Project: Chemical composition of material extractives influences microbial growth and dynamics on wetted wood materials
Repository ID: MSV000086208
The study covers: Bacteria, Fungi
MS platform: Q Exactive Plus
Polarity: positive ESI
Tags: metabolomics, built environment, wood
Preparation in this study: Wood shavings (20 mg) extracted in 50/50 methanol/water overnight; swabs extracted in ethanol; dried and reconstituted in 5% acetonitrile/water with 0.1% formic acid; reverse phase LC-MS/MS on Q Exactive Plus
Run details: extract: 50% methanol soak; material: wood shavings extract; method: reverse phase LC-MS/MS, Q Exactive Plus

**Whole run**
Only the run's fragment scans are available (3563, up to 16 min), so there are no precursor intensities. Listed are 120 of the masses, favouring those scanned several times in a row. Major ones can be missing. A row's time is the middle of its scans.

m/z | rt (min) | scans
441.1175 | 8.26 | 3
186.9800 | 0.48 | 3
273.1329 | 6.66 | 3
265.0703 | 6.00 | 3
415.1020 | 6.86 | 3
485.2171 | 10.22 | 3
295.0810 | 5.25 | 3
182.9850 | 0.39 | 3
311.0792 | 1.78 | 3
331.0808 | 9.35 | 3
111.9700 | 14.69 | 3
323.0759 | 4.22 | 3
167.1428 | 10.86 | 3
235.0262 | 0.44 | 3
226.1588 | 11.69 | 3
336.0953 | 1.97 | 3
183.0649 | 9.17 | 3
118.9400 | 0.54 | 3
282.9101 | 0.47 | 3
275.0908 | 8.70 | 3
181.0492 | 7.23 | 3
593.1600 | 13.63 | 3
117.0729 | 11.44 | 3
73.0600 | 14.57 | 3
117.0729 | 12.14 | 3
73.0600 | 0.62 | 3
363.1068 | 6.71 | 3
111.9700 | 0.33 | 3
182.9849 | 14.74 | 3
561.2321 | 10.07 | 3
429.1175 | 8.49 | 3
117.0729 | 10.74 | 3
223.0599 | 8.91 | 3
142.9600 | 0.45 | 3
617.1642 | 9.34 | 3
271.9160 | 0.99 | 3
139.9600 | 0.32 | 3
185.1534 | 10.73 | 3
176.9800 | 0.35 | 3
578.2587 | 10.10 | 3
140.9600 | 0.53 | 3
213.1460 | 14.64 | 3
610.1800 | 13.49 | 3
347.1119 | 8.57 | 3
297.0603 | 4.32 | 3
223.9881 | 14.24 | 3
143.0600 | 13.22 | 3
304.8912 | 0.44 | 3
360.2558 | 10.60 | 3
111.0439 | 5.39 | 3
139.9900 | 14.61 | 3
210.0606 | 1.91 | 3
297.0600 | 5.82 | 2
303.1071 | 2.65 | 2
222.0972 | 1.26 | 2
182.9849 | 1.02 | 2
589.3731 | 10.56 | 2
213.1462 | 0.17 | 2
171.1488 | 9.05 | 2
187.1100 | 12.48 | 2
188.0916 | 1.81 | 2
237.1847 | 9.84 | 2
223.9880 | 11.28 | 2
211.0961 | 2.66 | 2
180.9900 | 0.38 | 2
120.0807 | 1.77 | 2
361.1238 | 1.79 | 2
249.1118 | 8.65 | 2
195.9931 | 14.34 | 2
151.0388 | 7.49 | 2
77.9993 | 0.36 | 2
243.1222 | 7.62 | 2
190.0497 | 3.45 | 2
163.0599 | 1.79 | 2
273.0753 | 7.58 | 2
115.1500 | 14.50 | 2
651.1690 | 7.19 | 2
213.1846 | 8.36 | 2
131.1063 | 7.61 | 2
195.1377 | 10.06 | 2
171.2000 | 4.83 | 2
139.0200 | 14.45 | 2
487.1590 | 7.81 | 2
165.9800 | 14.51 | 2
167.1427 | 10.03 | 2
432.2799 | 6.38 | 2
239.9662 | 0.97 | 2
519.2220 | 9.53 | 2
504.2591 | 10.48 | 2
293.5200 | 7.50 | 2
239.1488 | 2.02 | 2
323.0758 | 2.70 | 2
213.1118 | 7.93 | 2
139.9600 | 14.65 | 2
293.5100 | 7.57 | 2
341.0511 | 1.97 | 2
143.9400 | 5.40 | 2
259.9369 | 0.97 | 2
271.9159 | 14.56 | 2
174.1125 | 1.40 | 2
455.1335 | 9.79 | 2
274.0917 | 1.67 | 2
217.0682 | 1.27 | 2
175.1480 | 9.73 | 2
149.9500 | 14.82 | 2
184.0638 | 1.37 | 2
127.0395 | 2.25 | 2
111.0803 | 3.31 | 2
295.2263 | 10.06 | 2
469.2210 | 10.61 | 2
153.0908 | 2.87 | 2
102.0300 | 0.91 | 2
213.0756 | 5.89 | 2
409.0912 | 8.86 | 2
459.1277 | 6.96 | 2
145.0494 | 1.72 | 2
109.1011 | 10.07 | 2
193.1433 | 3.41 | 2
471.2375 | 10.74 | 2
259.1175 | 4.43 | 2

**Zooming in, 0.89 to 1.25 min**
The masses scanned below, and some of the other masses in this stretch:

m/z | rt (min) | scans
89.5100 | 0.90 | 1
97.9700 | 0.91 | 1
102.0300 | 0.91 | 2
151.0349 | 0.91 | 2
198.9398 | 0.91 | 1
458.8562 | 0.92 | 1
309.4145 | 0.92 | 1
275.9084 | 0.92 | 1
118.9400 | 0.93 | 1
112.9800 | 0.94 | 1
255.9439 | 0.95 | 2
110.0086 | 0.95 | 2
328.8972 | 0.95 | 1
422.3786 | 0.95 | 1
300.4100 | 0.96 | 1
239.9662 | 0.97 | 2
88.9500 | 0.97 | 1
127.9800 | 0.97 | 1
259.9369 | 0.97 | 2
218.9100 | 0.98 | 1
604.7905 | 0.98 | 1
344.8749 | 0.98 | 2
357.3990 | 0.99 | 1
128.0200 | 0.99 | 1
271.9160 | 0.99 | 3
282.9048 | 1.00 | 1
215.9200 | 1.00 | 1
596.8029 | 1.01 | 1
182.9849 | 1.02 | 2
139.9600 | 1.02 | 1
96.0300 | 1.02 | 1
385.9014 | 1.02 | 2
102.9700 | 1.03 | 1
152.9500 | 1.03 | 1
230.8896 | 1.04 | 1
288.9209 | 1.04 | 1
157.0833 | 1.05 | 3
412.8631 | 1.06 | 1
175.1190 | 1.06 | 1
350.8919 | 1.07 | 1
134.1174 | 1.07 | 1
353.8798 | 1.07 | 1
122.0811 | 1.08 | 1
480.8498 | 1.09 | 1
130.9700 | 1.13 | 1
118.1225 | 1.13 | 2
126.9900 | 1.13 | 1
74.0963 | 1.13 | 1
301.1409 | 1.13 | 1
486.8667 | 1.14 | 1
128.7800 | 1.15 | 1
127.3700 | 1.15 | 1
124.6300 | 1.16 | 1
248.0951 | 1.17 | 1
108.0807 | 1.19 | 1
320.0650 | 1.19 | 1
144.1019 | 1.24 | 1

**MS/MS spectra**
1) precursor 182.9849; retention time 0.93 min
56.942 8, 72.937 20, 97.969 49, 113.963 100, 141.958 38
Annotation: Reads as inorganic or metal-containing ion.

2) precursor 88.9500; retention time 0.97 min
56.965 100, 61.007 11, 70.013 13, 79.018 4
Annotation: Reads as inorganic or metal-containing ion.

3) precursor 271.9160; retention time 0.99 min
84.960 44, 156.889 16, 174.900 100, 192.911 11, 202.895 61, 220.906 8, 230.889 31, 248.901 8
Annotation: Reads as inorganic or metal-containing ion.

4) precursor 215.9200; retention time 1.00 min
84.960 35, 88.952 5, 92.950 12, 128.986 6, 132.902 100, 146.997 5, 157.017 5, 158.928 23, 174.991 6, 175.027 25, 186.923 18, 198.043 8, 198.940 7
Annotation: Reads as inorganic or metal-containing ion.

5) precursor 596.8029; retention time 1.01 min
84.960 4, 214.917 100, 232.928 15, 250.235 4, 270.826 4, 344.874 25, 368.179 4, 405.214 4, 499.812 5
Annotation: Reads as inorganic or metal-containing ion.

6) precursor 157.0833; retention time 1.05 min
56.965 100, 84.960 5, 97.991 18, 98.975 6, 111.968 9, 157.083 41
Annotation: Ion formula C6H14NaO3+; adduct and structure open. Another ion of the same compound would help confirm this. Some main peaks are unassigned, so the spectrum may be mixed.

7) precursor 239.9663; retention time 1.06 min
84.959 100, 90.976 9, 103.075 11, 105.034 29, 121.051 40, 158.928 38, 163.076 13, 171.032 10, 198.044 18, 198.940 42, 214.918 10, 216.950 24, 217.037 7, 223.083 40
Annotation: Reads as inorganic or metal-containing ion.

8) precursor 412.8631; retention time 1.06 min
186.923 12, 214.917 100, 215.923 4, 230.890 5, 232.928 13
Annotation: Reads as inorganic or metal-containing ion.

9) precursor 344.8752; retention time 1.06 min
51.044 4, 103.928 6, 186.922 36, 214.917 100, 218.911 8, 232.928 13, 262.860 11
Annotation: Reads as inorganic or metal-containing ion.

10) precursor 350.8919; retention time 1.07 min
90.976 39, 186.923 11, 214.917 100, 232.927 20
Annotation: Reads as inorganic or metal-containing ion.

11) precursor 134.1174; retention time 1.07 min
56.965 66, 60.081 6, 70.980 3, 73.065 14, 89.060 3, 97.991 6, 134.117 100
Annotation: Ion formula C6H16NO2+; adduct and structure open. This scan alone may not settle the call.

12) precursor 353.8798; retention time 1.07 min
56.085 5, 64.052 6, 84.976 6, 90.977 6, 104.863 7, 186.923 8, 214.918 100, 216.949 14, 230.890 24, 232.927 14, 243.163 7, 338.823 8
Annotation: Reads as inorganic or metal-containing ion.

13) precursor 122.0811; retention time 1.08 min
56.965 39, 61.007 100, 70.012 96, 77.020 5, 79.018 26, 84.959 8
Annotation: Ion formula probably C4H12NO3+. Possibly formed in the source. Some main peaks are unassigned, so the spectrum may be mixed.

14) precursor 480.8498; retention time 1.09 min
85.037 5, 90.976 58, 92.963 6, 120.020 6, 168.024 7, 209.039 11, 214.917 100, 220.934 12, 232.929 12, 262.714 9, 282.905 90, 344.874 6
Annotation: Reads as inorganic or metal-containing ion.

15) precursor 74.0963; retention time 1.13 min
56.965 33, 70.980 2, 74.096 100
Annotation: Ion formula C4H12N+; adduct and structure open. Possibly formed in the source.

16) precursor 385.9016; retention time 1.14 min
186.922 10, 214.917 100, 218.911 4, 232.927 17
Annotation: Reads as inorganic or metal-containing ion.

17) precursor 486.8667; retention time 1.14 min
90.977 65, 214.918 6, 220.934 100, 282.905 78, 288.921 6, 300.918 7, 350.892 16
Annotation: Reads as inorganic or metal-containing ion.

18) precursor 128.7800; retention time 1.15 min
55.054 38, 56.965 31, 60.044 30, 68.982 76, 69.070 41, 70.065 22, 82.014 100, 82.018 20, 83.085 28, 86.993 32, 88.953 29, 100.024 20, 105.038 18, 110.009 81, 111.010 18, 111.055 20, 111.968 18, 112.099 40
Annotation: Formula: undetermined. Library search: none.

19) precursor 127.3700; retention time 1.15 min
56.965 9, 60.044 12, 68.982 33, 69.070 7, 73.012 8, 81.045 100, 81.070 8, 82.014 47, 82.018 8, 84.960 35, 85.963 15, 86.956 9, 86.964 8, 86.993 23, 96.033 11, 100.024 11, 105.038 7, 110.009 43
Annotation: Formula: undetermined. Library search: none.

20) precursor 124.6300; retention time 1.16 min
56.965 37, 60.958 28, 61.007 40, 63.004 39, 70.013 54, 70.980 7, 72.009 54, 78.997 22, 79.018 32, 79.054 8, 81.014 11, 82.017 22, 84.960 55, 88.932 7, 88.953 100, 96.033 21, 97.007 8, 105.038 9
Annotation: Formula: undetermined. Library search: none.

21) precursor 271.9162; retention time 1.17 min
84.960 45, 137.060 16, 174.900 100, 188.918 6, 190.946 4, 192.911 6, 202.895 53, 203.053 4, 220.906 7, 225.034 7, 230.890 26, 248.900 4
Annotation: Reads as inorganic or metal-containing ion.

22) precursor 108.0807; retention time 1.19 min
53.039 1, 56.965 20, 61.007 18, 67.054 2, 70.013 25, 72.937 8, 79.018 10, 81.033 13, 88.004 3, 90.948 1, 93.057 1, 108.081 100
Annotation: Ion formula probably C7H10N+.

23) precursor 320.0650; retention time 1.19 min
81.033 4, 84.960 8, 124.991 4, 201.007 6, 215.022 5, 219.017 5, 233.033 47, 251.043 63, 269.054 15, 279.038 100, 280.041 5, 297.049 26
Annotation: Candidate ion formulas, none certain: C8H20NO8P2+, score 0.34. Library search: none.

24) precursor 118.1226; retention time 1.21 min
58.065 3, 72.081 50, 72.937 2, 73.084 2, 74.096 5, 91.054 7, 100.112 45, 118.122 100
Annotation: C6H16NO+; most likely C6H15NO as [M+H]+. No structure assigned.
Ranked candidates for C6H15NO [M+H]+:
N,N-Diethylethanolamine, CCN(CC)CCO 37%
3-(ethylamino)butan-2-ol, CCNC(C)C(C)O 7%
not listed 56%

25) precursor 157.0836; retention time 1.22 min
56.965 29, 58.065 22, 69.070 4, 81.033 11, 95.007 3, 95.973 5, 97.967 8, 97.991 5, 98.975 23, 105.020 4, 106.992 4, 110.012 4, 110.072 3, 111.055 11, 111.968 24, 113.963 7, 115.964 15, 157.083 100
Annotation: Ion formula probably C6H14NaO3+. This scan alone may not settle the call. Some main peaks are unassigned, so the spectrum may be mixed.

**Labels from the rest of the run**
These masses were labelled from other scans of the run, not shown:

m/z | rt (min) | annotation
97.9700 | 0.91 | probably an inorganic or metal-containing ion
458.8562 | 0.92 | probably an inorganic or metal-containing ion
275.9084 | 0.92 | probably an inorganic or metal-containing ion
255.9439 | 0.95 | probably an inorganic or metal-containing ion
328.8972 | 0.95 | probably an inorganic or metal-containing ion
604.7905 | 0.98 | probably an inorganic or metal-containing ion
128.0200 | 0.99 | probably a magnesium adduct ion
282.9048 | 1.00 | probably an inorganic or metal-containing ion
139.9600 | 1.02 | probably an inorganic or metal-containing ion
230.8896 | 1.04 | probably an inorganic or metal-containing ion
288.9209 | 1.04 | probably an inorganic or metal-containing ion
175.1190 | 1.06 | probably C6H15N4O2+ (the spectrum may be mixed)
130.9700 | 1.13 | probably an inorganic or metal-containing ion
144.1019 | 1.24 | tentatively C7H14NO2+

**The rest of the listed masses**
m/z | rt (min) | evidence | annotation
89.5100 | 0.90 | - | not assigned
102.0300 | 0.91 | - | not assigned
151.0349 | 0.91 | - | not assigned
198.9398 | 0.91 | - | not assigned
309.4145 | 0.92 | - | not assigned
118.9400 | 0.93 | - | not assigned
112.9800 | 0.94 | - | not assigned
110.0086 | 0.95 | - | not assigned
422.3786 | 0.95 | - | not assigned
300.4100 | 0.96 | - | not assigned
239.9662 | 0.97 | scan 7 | probably an inorganic or metal-containing ion
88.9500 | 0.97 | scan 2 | probably an inorganic or metal-containing ion
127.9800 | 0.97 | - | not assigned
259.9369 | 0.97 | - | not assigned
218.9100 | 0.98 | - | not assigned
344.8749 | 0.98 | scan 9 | probably an inorganic or metal-containing ion
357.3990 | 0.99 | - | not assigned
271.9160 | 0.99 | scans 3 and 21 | probably an inorganic or metal-containing ion
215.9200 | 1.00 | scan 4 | probably an inorganic or metal-containing ion
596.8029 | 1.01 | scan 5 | probably an inorganic or metal-containing ion
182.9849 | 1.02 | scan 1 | probably an inorganic or metal-containing ion
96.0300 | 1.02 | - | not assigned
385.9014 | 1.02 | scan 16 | probably an inorganic or metal-containing ion
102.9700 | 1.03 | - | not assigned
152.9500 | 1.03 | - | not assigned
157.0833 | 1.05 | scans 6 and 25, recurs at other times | probably C6H14NaO3+ (the spectrum may be mixed) (perhaps background, or a peak's tail)
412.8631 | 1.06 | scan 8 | probably an inorganic or metal-containing ion
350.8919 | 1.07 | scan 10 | probably an inorganic or metal-containing ion
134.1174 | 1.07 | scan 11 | probably C6H16NO2+
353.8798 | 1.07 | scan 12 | probably an inorganic or metal-containing ion
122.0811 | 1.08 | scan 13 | tentatively C4H12NO3+ (the spectrum may be mixed)
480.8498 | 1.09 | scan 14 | probably an inorganic or metal-containing ion
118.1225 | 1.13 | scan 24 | probably C6H15NO [M+H]+
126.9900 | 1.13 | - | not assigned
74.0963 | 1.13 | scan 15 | probably C4H12N+
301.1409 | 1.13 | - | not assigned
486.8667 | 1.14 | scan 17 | probably an inorganic or metal-containing ion
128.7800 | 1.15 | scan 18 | not assigned
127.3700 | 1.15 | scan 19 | not assigned
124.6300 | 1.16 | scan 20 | not assigned
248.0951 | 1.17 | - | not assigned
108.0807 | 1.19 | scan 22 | tentatively C7H10N+
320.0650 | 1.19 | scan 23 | not assigned